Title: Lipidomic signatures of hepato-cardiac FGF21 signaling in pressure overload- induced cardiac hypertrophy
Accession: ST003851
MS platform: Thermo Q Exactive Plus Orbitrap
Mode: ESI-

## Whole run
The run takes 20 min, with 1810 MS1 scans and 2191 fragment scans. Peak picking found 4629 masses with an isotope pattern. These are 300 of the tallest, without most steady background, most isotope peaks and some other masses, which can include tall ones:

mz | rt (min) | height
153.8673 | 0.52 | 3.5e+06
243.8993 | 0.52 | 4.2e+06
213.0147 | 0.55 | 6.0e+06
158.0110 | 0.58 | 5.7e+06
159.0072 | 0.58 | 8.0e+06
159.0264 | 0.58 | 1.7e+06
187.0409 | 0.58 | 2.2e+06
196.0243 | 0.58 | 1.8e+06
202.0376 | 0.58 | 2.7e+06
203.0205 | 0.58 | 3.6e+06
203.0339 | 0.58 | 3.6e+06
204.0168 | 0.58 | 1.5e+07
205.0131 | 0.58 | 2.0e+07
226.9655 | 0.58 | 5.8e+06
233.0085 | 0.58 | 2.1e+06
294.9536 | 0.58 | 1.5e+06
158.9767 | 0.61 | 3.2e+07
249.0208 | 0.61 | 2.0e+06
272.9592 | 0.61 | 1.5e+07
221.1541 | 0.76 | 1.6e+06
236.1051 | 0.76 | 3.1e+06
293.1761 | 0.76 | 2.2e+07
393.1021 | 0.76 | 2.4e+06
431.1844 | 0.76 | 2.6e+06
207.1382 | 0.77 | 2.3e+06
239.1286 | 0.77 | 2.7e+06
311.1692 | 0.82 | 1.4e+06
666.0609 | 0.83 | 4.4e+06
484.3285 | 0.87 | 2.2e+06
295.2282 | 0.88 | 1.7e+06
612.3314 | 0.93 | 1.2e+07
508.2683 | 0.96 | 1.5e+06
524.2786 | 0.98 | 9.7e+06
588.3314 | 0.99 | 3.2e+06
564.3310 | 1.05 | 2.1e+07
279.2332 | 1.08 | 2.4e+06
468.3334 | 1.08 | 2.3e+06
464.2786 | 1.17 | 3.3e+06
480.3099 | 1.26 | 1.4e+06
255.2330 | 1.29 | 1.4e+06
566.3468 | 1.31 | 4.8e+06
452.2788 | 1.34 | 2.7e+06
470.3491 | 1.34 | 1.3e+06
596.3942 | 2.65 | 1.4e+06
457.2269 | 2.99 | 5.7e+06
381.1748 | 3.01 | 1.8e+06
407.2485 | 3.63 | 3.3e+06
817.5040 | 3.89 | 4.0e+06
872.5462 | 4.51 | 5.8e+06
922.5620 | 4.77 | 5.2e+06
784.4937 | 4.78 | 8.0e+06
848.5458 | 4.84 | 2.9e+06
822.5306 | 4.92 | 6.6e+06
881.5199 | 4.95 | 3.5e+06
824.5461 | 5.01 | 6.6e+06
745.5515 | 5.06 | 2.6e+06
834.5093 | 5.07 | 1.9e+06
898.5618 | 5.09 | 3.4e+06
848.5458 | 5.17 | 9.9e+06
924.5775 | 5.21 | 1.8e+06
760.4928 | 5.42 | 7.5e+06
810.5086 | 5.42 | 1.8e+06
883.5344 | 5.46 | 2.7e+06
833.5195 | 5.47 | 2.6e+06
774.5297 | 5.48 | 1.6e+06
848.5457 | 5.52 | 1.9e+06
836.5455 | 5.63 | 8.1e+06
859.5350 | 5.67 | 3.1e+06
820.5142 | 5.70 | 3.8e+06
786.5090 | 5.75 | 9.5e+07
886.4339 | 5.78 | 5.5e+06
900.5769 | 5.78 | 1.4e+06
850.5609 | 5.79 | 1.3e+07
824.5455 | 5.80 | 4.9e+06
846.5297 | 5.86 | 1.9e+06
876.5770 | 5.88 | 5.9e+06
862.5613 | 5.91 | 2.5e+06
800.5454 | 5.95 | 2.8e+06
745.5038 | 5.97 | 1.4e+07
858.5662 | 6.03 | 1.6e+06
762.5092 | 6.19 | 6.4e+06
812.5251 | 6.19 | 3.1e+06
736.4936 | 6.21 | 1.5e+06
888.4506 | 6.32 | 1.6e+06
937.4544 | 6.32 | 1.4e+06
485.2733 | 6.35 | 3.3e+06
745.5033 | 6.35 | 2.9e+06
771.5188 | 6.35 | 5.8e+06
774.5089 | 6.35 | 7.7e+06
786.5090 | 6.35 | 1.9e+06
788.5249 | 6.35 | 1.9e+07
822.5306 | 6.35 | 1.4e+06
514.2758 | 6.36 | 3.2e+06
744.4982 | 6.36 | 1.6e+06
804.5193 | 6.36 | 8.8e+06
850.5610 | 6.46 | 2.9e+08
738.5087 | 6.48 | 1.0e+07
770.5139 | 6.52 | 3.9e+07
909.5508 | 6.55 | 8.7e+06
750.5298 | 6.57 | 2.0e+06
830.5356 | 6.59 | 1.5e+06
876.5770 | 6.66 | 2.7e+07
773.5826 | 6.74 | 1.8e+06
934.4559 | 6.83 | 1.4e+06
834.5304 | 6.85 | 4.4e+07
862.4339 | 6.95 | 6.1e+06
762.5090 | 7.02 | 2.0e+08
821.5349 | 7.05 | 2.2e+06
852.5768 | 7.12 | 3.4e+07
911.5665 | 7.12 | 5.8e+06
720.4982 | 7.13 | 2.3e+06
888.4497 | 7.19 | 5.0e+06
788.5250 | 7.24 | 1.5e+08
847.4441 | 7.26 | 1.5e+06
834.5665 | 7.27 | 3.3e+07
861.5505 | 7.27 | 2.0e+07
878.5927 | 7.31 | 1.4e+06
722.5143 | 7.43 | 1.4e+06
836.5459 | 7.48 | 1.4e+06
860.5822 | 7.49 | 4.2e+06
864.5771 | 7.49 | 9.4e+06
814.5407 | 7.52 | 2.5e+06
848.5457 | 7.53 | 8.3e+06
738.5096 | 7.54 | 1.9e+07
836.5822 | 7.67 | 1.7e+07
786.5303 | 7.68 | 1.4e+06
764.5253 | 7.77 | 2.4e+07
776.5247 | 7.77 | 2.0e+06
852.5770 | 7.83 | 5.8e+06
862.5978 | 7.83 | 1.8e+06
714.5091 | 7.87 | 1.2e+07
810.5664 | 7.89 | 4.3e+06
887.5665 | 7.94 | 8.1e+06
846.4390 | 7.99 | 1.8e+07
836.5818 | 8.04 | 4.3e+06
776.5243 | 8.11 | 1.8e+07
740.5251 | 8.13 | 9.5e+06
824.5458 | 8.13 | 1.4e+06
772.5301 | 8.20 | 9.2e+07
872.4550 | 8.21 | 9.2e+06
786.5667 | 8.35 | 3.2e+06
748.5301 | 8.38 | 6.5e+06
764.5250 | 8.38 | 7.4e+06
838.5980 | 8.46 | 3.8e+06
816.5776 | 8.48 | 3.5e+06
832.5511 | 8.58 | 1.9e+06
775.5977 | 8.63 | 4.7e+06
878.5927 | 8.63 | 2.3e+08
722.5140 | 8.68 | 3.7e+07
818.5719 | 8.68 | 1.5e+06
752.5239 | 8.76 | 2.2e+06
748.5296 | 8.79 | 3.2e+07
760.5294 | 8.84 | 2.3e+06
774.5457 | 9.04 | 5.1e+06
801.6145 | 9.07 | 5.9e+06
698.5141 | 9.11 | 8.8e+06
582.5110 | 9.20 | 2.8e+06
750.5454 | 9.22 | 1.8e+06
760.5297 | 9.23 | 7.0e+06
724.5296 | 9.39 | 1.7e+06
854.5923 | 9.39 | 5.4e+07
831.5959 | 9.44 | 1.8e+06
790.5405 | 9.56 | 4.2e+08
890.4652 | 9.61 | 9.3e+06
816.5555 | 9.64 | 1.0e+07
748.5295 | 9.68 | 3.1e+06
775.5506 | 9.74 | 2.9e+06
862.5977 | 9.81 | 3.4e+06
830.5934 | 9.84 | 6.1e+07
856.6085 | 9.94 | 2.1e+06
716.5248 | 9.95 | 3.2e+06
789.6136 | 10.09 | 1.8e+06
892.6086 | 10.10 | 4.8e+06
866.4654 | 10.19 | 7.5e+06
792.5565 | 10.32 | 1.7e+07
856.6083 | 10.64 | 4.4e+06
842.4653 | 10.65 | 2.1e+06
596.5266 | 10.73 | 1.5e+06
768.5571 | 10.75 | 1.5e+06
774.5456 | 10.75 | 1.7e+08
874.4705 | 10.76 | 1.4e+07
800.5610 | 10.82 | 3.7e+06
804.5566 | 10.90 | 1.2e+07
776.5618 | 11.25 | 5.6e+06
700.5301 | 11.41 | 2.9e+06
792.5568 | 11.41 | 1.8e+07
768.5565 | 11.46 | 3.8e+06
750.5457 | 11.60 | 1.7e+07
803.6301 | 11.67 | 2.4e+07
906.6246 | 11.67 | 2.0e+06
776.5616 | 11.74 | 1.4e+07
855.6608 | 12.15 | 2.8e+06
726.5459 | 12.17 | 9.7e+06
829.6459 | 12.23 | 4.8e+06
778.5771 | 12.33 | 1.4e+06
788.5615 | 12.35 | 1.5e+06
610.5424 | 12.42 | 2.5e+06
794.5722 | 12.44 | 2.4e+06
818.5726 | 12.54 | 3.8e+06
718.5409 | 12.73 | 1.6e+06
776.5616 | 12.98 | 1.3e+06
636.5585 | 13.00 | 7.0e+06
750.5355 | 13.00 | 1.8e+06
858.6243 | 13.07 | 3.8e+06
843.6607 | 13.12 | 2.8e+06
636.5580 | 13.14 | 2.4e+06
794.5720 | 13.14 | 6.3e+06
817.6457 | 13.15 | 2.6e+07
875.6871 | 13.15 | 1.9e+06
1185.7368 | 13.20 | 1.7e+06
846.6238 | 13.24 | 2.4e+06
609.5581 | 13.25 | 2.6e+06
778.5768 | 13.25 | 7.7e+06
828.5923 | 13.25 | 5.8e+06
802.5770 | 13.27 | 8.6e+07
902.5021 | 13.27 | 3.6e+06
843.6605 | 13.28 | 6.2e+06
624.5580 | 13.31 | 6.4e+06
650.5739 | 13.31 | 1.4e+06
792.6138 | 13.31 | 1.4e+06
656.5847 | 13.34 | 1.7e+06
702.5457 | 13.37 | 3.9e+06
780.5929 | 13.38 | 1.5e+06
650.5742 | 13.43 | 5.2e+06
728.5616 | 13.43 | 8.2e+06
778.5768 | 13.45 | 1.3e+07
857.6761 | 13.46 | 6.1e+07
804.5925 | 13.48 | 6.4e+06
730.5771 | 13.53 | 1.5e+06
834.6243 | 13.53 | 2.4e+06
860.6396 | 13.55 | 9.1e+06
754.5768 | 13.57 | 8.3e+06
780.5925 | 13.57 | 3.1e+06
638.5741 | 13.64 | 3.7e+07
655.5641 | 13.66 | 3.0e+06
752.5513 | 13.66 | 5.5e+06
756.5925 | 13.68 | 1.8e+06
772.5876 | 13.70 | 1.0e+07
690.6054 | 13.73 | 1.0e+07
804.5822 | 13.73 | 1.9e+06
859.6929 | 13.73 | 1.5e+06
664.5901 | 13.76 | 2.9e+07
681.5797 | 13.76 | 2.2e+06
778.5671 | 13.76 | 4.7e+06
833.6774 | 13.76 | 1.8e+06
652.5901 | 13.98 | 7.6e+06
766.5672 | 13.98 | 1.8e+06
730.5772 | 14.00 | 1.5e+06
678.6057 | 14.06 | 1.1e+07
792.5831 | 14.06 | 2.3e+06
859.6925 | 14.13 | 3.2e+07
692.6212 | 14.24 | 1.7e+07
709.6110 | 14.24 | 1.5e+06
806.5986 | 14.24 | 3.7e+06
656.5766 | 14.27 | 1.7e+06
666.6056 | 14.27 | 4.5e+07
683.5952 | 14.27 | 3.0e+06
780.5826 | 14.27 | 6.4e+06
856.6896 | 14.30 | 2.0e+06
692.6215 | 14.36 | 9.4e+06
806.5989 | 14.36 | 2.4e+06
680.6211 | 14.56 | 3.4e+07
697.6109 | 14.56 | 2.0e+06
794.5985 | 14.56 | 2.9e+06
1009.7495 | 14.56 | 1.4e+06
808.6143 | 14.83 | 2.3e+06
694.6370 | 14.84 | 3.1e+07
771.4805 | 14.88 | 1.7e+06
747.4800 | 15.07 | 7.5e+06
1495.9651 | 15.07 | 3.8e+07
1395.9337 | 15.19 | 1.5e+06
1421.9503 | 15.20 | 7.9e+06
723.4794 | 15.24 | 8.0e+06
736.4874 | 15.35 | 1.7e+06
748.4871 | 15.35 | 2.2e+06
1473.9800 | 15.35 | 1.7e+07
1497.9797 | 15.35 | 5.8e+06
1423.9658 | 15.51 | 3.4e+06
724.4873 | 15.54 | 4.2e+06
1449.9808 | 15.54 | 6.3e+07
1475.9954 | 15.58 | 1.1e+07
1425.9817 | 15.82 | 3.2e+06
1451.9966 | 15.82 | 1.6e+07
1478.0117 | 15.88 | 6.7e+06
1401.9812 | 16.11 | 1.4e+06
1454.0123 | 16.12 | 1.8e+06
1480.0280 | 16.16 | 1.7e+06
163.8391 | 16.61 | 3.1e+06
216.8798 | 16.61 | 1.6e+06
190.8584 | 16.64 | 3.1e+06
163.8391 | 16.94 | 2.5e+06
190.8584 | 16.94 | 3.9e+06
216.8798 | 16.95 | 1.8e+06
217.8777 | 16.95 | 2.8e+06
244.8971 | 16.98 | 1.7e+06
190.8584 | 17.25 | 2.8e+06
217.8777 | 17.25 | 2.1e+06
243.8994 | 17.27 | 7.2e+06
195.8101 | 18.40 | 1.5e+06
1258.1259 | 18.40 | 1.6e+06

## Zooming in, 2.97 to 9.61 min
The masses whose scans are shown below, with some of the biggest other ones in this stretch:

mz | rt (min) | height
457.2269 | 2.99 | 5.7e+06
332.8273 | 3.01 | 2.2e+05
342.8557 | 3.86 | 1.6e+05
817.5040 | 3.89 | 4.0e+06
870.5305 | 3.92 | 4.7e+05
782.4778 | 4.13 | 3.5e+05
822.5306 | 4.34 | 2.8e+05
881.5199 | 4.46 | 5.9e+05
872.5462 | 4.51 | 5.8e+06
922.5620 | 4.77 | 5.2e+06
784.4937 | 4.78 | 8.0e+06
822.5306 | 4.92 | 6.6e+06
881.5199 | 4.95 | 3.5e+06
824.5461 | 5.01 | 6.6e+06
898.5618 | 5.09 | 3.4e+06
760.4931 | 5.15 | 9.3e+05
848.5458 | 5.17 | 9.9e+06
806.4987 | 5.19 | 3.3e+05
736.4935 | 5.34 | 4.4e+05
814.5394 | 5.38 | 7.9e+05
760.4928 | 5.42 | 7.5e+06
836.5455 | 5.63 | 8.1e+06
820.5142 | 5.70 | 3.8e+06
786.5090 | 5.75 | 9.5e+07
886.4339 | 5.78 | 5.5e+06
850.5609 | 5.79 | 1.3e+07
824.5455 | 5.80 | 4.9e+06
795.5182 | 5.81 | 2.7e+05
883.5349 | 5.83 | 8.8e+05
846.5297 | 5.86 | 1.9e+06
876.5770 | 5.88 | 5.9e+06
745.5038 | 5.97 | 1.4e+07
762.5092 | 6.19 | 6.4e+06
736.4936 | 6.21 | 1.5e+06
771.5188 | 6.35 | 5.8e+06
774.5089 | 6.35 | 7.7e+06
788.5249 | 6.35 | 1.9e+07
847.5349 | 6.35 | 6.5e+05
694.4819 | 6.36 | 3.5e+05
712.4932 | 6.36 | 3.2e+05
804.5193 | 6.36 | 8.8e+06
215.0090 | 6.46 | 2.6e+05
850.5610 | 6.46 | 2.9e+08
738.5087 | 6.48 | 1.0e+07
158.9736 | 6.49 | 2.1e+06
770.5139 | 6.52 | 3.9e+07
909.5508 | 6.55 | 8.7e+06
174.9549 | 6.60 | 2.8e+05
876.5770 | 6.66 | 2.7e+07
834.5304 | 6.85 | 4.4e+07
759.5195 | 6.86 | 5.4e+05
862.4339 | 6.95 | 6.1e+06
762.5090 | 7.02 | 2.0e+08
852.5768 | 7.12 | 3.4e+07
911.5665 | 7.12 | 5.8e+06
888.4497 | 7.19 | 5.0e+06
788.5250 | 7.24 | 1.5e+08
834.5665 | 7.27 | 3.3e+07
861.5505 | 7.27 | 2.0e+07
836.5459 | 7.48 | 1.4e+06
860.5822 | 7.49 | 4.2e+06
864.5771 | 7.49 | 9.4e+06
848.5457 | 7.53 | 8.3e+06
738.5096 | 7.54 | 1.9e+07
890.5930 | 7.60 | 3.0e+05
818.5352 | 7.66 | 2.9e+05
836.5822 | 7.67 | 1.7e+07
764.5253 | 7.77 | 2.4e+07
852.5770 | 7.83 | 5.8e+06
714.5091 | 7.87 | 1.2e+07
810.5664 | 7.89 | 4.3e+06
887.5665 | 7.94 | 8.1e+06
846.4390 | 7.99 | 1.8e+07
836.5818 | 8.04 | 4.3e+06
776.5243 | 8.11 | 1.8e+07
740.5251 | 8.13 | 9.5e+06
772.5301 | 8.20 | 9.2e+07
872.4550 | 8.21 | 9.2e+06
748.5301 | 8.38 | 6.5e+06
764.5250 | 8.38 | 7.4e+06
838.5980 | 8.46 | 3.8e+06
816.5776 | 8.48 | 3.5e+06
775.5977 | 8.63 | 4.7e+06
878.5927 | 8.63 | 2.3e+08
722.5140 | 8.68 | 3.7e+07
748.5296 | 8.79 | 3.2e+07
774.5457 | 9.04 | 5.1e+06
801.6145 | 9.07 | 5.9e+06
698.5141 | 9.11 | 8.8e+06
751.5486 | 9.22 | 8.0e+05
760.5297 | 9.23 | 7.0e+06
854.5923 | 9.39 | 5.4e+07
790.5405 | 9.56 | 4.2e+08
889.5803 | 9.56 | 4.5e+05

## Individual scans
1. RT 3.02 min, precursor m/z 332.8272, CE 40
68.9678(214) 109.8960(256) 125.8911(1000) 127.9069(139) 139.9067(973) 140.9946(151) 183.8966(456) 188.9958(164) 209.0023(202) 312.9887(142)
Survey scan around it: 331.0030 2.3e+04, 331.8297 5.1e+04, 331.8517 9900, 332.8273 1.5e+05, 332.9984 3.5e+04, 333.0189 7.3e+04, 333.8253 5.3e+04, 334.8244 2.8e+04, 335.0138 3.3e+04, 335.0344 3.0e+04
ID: Likely inorganic or metal-containing ion. Estimated probability 0.80.

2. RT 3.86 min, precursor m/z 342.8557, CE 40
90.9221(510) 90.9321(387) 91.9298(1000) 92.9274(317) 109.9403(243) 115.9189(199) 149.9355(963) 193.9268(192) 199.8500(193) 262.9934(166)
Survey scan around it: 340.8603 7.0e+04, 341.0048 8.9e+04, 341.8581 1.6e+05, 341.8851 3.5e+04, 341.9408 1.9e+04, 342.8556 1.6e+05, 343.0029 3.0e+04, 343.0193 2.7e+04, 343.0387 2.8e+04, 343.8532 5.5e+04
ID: Likely inorganic or metal-containing ion. Estimated probability 0.80.

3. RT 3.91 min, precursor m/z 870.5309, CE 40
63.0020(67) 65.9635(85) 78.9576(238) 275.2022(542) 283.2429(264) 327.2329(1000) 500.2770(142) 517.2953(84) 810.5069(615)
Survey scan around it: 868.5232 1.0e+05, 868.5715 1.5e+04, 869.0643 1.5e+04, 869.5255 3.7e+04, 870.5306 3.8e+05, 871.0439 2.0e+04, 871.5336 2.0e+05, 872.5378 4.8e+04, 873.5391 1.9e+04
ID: [M+HCOO]- of PC 18:4_22:6, C48H76NO8P (rule-based lipid annotation). Chain lengths come from the fragments; sn-positions and double-bond positions are open.
Peak formulas, by exact mass:
  m/z 275.2022 C18H27O2-
  m/z 283.2429 C21H31-
  m/z 327.2329 C22H31O2-
  m/z 500.2770 C25H43NO7P-
  m/z 517.2953 C33H41O5-
  m/z 810.5069 C47H73NO8P-

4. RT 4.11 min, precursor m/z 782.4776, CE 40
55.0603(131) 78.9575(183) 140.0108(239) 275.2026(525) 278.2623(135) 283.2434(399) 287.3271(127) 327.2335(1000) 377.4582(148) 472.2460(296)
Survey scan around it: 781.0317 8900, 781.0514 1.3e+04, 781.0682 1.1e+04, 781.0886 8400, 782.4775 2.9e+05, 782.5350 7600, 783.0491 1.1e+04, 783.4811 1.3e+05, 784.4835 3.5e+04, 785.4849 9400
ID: Fragments are those of a phosphatidylethanolamine. Mass fits PE 18:4_22:6, C45H70NO8P, as [M-H]-. Double-bond positions are not determined.
Peak formulas, by exact mass:
  m/z 140.0108 C2H7NO4P-
  m/z 283.2434 C21H31-
  m/z 327.2335 C22H31O2-
  m/z 472.2460 C23H39NO7P-

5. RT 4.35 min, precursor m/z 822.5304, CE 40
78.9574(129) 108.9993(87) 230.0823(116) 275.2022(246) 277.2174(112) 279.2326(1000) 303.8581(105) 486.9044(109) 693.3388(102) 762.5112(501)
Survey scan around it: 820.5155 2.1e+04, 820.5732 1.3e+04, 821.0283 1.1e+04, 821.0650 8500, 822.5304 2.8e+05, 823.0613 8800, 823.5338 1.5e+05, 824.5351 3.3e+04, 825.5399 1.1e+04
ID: [M+HCOO]- of PC 36:6, C44H76NO8P (rule-based lipid annotation).
Peak formulas, by exact mass:
  m/z 230.0823 C13H12NO3-
  m/z 275.2022 C18H27O2-
  m/z 277.2174 C18H29O2-
  m/z 279.2326 C18H31O2-

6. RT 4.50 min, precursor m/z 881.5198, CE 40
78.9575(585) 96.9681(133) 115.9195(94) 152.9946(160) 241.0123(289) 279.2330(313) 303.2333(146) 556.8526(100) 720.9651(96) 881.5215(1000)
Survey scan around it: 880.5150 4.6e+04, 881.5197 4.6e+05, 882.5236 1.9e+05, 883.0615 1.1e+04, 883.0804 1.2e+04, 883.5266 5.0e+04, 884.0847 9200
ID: Lipid: PI 18:2_20:4 (C47H79O13P, [M-H]-). Chain lengths come from the fragments; sn-positions and double-bond positions are open.
Peak formulas, by exact mass:
  m/z 241.0123 C6H10O8P-
  m/z 279.2330 C18H31O2-
  m/z 303.2333 C20H31O2-
  m/z 881.5215 precursor

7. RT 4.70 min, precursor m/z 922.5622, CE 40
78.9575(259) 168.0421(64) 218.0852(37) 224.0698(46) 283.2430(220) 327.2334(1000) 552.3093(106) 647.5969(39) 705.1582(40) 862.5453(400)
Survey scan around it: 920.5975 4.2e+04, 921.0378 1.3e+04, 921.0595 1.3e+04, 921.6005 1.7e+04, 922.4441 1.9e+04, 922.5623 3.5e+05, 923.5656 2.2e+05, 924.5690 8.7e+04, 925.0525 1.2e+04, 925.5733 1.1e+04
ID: Lipid PC 44:12 (C52H80NO8P, [M+HCOO]-); chains and positions are not fixed. Estimated probability 0.91.
Peak formulas, by exact mass:
  m/z 168.0421 C4H11NO4P-
  m/z 224.0698 C7H15NO5P-
  m/z 283.2430 C21H31-
  m/z 327.2334 C22H31O2-
  m/z 552.3093 C29H47NO7P-

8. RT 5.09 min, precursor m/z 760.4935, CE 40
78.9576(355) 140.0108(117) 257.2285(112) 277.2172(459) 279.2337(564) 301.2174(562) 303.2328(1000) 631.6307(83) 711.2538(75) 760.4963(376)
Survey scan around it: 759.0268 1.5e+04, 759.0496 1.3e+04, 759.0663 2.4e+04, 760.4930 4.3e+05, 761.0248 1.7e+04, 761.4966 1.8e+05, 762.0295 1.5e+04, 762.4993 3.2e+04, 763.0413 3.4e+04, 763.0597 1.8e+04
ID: Fragments are those of a phosphatidylethanolamine. Mass fits PE 38:7, C43H72NO8P, as [M-H]-.
Peak formulas, by exact mass:
  m/z 140.0108 C2H7NO4P-
  m/z 277.2172 C18H29O2-
  m/z 301.2174 C20H29O2-
  m/z 303.2328 C20H31O2-
  m/z 760.4963 precursor

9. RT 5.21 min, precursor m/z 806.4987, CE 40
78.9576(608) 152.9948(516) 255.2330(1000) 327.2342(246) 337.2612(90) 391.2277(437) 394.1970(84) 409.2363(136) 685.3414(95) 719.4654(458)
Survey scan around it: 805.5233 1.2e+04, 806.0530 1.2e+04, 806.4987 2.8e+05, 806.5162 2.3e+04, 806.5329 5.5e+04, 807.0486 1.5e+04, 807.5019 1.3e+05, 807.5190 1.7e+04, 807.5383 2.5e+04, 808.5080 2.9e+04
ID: Elutes with scan 8, and the two masses fit one molecule, C43H72NO8P, as [M-H]- there and [M+HCOO]- here. Without that clue: phosphatidylserine; PS 16:0_22:6; C44H74NO10P; [M-H]-.
Peak formulas, by exact mass:
  m/z 152.9948 C3H6O5P-
  m/z 255.2330 C16H31O2-
  m/z 391.2277 C26H31O3-
  m/z 409.2363 C19H38O7P-
  m/z 719.4654 C41H68O8P-

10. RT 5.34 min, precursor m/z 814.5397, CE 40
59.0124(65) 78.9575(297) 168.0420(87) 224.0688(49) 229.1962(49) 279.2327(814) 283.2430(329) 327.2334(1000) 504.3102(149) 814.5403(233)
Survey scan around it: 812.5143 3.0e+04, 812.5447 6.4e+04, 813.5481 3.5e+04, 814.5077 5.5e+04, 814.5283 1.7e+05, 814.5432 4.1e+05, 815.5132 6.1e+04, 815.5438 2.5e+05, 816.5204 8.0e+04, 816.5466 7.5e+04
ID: The ion is C47H77NO8P-. Estimated probability 0.99. Class: Glycerophospholipids.
Peak formulas, by exact mass:
  m/z 168.0420 C4H11NO4P-
  m/z 224.0688 C7H15NO5P-
  m/z 229.1962 C17H25-
  m/z 279.2327 C18H31O2-
  m/z 283.2430 C21H31-
  m/z 327.2334 C22H31O2-
  m/z 814.5403 precursor

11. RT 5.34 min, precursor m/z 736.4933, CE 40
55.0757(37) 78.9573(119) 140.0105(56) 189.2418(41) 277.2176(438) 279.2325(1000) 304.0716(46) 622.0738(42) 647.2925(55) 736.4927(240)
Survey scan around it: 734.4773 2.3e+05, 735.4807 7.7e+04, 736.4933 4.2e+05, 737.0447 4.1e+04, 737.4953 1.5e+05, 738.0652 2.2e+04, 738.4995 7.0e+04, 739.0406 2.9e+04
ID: Fragments are those of a phosphatidylethanolamine. Mass fits PE 18:2_18:3, C41H72NO8P, as [M-H]-.
Peak formulas, by exact mass:
  m/z 277.2176 C18H29O2-
  m/z 279.2325 C18H31O2-
  m/z 736.4927 precursor

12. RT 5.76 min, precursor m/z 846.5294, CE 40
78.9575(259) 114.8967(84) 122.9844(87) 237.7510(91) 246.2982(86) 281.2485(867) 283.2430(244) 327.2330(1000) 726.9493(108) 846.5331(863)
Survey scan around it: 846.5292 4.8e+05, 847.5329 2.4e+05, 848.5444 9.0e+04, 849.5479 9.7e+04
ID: The ion is C47H77NO10P-. Estimated probability 0.95. Class: Glycerophospholipids. This ion alone may not settle the call.
Peak formulas, by exact mass:
  m/z 122.9844 C2H4O4P-
  m/z 281.2485 C18H33O2-
  m/z 283.2430 C21H31-
  m/z 327.2330 C22H31O2-
  m/z 846.5331 precursor

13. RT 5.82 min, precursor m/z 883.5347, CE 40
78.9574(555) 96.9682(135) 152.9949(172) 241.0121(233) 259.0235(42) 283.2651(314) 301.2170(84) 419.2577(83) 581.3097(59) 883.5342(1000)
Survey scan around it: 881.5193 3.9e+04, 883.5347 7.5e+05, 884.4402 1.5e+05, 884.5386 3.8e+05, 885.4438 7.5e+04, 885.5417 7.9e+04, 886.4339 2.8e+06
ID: [M-H]- of PI 18:0_20:5, C47H81O13P (rule-based lipid annotation).
Peak formulas, by exact mass:
  m/z 152.9949 C3H6O5P-
  m/z 241.0121 C6H10O8P-
  m/z 301.2170 C20H29O2-
  m/z 581.3097 C27H50O11P-
  m/z 883.5342 precursor

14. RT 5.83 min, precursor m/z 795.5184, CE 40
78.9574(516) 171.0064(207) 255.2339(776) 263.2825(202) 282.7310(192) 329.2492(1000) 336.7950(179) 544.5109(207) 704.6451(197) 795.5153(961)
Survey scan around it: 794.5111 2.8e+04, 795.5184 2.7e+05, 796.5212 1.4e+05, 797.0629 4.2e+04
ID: Best ion formula, uncertain: C44H76O10P-.

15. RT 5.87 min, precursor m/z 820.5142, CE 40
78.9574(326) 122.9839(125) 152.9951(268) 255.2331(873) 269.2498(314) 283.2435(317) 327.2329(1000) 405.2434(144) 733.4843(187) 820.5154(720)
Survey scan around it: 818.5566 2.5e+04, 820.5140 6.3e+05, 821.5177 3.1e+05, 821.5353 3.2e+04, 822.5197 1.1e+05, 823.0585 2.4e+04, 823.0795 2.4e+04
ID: PS 17:0_22:6, C45H76NO10P, [M-H]-; phosphatidylserine by its class-specific fragments.
Peak formulas, by exact mass:
  m/z 152.9951 C3H6O5P-
  m/z 255.2331 C16H31O2-
  m/z 283.2435 C21H31-
  m/z 327.2329 C22H31O2-
  m/z 405.2434 C27H33O3-
  m/z 820.5154 precursor

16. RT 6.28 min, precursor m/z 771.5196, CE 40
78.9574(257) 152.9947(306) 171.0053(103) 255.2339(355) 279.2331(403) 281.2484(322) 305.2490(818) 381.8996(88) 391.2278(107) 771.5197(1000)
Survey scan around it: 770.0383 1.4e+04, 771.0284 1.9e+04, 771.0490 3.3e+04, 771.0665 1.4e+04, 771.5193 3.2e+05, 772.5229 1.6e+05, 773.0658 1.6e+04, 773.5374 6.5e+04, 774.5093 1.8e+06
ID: phosphatidylglycerol (or its isomer BMP); PG 36:3; C42H77O10P; [M-H]-. Only the total of carbons and double bonds is known.
Peak formulas, by exact mass:
  m/z 171.0053 C3H8O6P-
  m/z 279.2331 C18H31O2-
  m/z 281.2484 C18H33O2-
  m/z 305.2490 C20H33O2-
  m/z 391.2278 C26H31O3-
  m/z 771.5197 precursor

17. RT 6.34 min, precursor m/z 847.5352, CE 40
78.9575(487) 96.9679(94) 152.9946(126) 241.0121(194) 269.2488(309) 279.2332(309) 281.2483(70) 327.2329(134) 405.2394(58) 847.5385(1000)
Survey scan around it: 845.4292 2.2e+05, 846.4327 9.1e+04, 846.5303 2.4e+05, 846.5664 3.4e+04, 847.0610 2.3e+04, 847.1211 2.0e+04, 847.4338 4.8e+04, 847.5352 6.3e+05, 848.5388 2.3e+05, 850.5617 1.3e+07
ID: PI 17:0_18:2, C44H81O13P, [M-H]-; phosphatidylinositol by its class-specific fragments. Chain lengths come from the fragments; sn-positions and double-bond positions are open.
Peak formulas, by exact mass:
  m/z 241.0121 C6H10O8P-
  m/z 269.2488 C17H33O2-
  m/z 279.2332 C18H31O2-
  m/z 281.2483 C18H33O2-
  m/z 327.2329 C22H31O2-
  m/z 847.5385 precursor

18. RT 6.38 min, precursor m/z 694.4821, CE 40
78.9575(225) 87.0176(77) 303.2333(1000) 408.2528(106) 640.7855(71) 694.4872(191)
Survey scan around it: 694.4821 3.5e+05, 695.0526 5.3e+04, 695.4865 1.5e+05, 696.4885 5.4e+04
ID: Likely formula C39H70NO7P ([M-H]-, ion C39H69NO7P-). Estimated probability 0.99. Class: Glycerophospholipids.
Peak formulas, by exact mass:
  m/z 303.2333 C20H31O2-
  m/z 408.2528 C19H39NO6P-
  m/z 694.4872 precursor

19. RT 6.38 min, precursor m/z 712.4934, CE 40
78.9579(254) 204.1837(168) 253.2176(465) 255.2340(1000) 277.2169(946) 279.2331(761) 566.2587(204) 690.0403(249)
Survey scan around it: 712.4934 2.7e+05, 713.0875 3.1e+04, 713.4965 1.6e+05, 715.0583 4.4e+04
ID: The ion is C39H71NO8P-. Estimated probability 1.00. Class: Glycerophospholipids.
Peak formulas, by exact mass:
  m/z 253.2176 C16H29O2-
  m/z 277.2169 C18H29O2-
  m/z 279.2331 C18H31O2-

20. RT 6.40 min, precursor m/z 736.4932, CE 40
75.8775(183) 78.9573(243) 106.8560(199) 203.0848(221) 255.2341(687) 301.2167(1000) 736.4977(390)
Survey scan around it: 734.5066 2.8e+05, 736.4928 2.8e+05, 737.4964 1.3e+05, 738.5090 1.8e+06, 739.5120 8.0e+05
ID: Best ion formula, uncertain: C41H71NO8P-. This scan alone may not settle the call.

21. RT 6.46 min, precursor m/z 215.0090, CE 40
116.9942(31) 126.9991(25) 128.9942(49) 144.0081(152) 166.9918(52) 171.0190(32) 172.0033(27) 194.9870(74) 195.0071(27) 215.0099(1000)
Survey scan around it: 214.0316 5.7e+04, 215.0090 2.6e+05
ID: Likely metal adduct ion. Estimated probability 0.53.

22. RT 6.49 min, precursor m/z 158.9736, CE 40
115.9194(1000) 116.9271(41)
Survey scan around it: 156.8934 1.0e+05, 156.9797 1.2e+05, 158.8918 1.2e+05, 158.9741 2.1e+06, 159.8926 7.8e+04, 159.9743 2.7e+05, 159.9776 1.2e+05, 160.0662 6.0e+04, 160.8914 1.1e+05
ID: Likely inorganic or metal-containing ion. Estimated probability 0.80.

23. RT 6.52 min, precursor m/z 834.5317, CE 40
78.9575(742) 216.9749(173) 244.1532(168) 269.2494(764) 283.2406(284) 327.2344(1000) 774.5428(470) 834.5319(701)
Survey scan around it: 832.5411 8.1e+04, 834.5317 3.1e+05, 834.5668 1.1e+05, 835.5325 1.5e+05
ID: Best ion formula, uncertain: C46H77NO10P-.

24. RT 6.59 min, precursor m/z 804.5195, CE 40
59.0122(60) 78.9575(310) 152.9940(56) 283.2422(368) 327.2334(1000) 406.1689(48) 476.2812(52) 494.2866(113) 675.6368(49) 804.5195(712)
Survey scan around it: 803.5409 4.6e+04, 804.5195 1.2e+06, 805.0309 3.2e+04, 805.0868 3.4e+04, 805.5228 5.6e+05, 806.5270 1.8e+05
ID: Probably PE O-38:8, C43H72NO7P, as [M+CH3COO]-. This ion alone may not settle the call. Estimated probability 0.84.
Peak formulas, by exact mass:
  m/z 283.2422 C21H31-
  m/z 327.2334 C22H31O2-
  m/z 804.5195 precursor

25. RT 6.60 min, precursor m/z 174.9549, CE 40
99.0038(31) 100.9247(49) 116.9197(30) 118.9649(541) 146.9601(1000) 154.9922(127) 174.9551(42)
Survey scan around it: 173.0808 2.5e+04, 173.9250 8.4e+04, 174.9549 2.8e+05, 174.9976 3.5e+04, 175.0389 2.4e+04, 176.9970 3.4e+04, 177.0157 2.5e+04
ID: Likely inorganic or metal-containing ion. Estimated probability 0.80.

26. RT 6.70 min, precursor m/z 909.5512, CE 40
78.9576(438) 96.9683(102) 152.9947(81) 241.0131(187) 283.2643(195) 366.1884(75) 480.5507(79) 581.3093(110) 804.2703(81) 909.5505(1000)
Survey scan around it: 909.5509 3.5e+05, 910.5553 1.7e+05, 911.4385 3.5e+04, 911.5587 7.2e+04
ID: Best ion formula, uncertain: C49H82O13P-. This scan alone may not settle the call.

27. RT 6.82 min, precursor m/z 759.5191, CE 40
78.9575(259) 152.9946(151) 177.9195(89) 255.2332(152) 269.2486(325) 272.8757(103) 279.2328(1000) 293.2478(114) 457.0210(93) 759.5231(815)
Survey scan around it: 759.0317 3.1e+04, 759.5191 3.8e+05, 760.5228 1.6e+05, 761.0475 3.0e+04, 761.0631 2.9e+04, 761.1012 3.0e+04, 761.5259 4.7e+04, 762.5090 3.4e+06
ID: PG 35:2, C41H77O10P, [M-H]-; phosphatidylglycerol (or its isomer BMP) by its class-specific fragments. Sum composition; the individual chains are not resolved.
Peak formulas, by exact mass:
  m/z 255.2332 C16H31O2-
  m/z 269.2486 C17H33O2-
  m/z 279.2328 C18H31O2-
  m/z 293.2478 C19H33O2-
  m/z 759.5231 precursor

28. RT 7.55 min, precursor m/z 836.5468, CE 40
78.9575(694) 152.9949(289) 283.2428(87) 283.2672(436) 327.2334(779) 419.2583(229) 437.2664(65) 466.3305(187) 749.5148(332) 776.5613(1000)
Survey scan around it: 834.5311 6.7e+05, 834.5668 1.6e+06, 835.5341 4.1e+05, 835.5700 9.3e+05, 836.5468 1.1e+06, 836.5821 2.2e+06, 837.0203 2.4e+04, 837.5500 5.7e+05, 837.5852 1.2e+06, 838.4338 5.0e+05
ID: Likely formula C46H80NO10P ([M-H]-, ion C46H79NO10P-). Estimated probability 0.93. Class: Glycerophospholipids.
Peak formulas, by exact mass:
  m/z 152.9949 C3H6O5P-
  m/z 283.2428 C21H31-
  m/z 327.2334 C22H31O2-
  m/z 419.2583 C28H35O3-
  m/z 437.2664 C21H42O7P-
  m/z 466.3305 C23H49NO6P-

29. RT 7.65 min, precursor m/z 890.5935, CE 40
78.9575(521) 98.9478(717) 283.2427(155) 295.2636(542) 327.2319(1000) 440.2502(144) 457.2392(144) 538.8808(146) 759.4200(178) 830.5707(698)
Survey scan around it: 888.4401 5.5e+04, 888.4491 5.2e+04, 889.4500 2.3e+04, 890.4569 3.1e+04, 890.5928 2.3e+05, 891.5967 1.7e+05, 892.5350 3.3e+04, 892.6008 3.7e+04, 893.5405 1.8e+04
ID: Lipid: PC 19:1_22:6 (C49H84NO8P, [M+HCOO]-).
Peak formulas, by exact mass:
  m/z 283.2427 C21H31-
  m/z 295.2636 C19H35O2-
  m/z 327.2319 C22H31O2-
  m/z 457.2392 C30H33O4-
  m/z 830.5707 C48H81NO8P-

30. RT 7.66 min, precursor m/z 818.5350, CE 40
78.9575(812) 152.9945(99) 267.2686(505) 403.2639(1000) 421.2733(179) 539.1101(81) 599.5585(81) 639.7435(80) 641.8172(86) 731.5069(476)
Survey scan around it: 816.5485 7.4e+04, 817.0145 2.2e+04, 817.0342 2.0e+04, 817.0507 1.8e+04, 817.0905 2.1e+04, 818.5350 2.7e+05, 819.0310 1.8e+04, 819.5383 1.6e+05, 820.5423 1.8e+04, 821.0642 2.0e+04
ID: The ion is C46H77NO9P-. Estimated probability 0.99. Class: Glycerophospholipids.
Peak formulas, by exact mass:
  m/z 267.2686 C18H35O-
  m/z 403.2639 C28H35O2-

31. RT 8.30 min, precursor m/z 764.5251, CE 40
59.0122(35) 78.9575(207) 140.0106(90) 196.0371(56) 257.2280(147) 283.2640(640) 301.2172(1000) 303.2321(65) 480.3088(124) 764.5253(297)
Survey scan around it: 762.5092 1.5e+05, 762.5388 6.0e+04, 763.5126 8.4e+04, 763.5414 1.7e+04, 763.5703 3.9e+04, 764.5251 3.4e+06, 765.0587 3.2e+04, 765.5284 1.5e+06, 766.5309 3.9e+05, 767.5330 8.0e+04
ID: [M-H]- of PE 18:0_20:5, C43H76NO8P (rule-based lipid annotation). Double-bond positions are not determined.
Peak formulas, by exact mass:
  m/z 196.0371 C5H11NO5P-
  m/z 257.2280 C19H29-
  m/z 283.2640 C18H35O2-
  m/z 301.2172 C20H29O2-
  m/z 303.2321 C20H31O2-
  m/z 480.3088 C23H47NO7P-
  m/z 764.5253 precursor

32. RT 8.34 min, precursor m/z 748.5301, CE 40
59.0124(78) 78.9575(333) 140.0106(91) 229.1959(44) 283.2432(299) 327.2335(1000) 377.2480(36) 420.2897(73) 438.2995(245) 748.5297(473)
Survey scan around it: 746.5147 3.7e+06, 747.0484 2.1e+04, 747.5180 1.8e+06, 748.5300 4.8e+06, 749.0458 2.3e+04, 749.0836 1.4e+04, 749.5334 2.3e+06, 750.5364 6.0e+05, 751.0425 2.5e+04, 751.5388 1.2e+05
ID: Likely formula C43H76NO7P ([M-H]-, ion C43H75NO7P-). Estimated probability 0.99. Class: Glycerophospholipids.
Peak formulas, by exact mass:
  m/z 229.1959 C17H25-
  m/z 283.2432 C21H31-
  m/z 327.2335 C22H31O2-
  m/z 438.2995 C21H45NO6P-
  m/z 748.5297 precursor

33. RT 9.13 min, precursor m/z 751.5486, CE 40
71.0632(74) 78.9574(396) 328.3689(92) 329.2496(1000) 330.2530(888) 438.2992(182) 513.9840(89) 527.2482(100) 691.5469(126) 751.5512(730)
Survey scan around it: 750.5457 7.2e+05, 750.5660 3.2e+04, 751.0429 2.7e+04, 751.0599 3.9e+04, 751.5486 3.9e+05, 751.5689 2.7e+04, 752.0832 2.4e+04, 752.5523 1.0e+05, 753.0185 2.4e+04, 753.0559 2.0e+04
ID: The ion is C43H77NO7P-. The selected precursor is its M+1 isotope peak.

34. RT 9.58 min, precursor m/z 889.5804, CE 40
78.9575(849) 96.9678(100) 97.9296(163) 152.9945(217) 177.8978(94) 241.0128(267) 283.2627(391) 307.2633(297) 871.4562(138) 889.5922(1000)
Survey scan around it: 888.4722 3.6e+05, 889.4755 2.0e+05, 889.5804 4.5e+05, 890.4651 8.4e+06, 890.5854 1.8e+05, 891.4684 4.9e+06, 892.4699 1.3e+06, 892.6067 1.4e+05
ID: Level 3: PI 18:0_20:2 | C47H87O13P | [M-H]-. Chain lengths come from the fragments; sn-positions and double-bond positions are open.
Peak formulas, by exact mass:
  m/z 307.2633 C20H35O2-

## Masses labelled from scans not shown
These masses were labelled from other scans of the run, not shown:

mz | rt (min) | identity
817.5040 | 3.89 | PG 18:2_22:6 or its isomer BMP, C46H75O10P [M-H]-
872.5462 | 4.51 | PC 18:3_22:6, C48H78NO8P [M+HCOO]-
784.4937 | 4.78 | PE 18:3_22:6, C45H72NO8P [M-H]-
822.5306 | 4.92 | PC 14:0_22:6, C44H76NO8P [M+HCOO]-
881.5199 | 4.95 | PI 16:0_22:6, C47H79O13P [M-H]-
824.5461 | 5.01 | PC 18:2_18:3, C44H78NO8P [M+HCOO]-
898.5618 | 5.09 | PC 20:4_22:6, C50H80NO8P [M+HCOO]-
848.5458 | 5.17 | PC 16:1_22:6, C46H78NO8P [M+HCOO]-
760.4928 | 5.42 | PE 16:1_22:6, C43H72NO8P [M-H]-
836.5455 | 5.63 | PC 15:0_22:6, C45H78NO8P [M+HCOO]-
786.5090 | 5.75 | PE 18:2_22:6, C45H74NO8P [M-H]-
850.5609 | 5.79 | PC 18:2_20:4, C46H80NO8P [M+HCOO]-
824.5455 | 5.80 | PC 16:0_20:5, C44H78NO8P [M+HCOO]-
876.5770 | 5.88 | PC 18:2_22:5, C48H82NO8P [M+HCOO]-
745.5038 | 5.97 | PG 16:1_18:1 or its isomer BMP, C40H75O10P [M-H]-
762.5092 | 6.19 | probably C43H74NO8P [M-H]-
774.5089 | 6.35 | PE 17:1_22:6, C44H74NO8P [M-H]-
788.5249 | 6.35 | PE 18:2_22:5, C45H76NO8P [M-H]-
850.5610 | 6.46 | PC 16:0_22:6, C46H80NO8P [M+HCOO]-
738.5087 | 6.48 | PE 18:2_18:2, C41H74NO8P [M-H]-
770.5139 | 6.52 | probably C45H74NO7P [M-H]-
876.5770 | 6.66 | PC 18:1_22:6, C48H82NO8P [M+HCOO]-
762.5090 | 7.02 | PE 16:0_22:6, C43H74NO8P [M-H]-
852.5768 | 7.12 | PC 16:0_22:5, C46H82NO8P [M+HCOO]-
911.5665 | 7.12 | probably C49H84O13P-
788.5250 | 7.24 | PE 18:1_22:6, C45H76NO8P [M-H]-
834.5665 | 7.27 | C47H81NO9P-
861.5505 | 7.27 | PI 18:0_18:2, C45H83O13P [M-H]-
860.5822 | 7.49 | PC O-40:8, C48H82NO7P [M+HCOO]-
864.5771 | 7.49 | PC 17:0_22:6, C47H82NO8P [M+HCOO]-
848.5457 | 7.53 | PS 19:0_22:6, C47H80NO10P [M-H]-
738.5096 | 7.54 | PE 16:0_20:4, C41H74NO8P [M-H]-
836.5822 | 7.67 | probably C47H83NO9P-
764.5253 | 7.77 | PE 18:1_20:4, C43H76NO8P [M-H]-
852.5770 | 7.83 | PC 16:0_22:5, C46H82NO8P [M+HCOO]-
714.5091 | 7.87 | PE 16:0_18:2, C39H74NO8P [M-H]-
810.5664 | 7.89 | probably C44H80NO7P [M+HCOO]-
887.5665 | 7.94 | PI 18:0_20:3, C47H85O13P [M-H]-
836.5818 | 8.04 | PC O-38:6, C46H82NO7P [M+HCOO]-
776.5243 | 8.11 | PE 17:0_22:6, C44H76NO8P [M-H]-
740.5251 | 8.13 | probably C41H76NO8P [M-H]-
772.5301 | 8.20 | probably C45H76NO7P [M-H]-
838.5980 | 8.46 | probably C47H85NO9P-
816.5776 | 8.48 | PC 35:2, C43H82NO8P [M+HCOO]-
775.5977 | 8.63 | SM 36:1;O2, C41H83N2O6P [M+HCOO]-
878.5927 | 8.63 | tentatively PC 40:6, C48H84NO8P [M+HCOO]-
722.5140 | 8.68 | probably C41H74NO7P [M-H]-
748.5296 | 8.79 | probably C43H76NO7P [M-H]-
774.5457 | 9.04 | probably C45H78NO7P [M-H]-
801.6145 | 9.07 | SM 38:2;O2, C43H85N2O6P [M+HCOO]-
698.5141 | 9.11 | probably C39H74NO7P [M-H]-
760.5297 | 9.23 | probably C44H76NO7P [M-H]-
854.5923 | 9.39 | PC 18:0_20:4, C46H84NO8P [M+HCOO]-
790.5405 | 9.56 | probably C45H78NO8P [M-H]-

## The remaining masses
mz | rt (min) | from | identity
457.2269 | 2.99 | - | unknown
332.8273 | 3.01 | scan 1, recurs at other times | probably an inorganic or metal-containing ion (perhaps background, or a peak's tail)
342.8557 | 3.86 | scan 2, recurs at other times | probably an inorganic or metal-containing ion (perhaps background, or a peak's tail)
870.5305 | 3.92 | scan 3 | PC 18:4_22:6, C48H76NO8P [M+HCOO]-
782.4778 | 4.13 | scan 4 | PE 18:4_22:6, C45H70NO8P [M-H]-
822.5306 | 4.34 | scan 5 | PC 36:6, C44H76NO8P [M+HCOO]-
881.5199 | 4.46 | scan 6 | PI 18:2_20:4, C47H79O13P [M-H]-
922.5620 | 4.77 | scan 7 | PC 44:12, C52H80NO8P [M+HCOO]-
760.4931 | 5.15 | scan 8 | PE 38:7, C43H72NO8P [M-H]-
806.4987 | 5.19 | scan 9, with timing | PS 16:0_22:6, C44H74NO10P [M-H]-, though it may just be [M+HCOO]- of the molecule that gives 760.4931 (PE 38:7)
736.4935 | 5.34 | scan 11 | PE 18:2_18:3, C41H72NO8P [M-H]-
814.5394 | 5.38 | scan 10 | C47H77NO8P-
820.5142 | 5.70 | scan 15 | PS 17:0_22:6, C45H76NO10P [M-H]-
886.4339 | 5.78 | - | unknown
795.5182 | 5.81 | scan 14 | tentatively C44H76O10P-
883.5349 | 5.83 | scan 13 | PI 18:0_20:5, C47H81O13P [M-H]-
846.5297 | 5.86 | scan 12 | probably C47H77NO10P-
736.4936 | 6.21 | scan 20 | tentatively C41H71NO8P-
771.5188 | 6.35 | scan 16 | PG 36:3 or its isomer BMP, C42H77O10P [M-H]-
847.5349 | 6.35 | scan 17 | PI 17:0_18:2, C44H81O13P [M-H]-
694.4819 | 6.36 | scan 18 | probably C39H70NO7P [M-H]-
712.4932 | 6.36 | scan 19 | C39H71NO8P-
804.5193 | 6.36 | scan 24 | likely PE O-38:8, C43H72NO7P [M+CH3COO]-
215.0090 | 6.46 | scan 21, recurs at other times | probably a metal adduct ion (perhaps background, or a peak's tail)
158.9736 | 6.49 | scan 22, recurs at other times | probably an inorganic or metal-containing ion (perhaps background, or a peak's tail)
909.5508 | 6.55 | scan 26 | tentatively C49H82O13P-
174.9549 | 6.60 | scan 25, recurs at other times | probably an inorganic or metal-containing ion (perhaps background, or a peak's tail)
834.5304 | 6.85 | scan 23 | tentatively C46H77NO10P-
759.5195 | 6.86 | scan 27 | PG 35:2 or its isomer BMP, C41H77O10P [M-H]-
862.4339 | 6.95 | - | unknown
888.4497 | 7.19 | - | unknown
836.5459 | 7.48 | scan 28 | probably C46H80NO10P [M-H]-
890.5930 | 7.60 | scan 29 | PC 19:1_22:6, C49H84NO8P [M+HCOO]-
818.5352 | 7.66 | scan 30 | C46H77NO9P-
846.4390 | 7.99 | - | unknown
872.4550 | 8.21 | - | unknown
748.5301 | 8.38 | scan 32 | probably C43H76NO7P [M-H]-
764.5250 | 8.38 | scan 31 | PE 18:0_20:5, C43H76NO8P [M-H]-
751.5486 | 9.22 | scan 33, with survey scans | probably an isotope peak of 750.5454
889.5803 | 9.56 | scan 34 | PI 18:0_20:2, C47H87O13P [M-H]-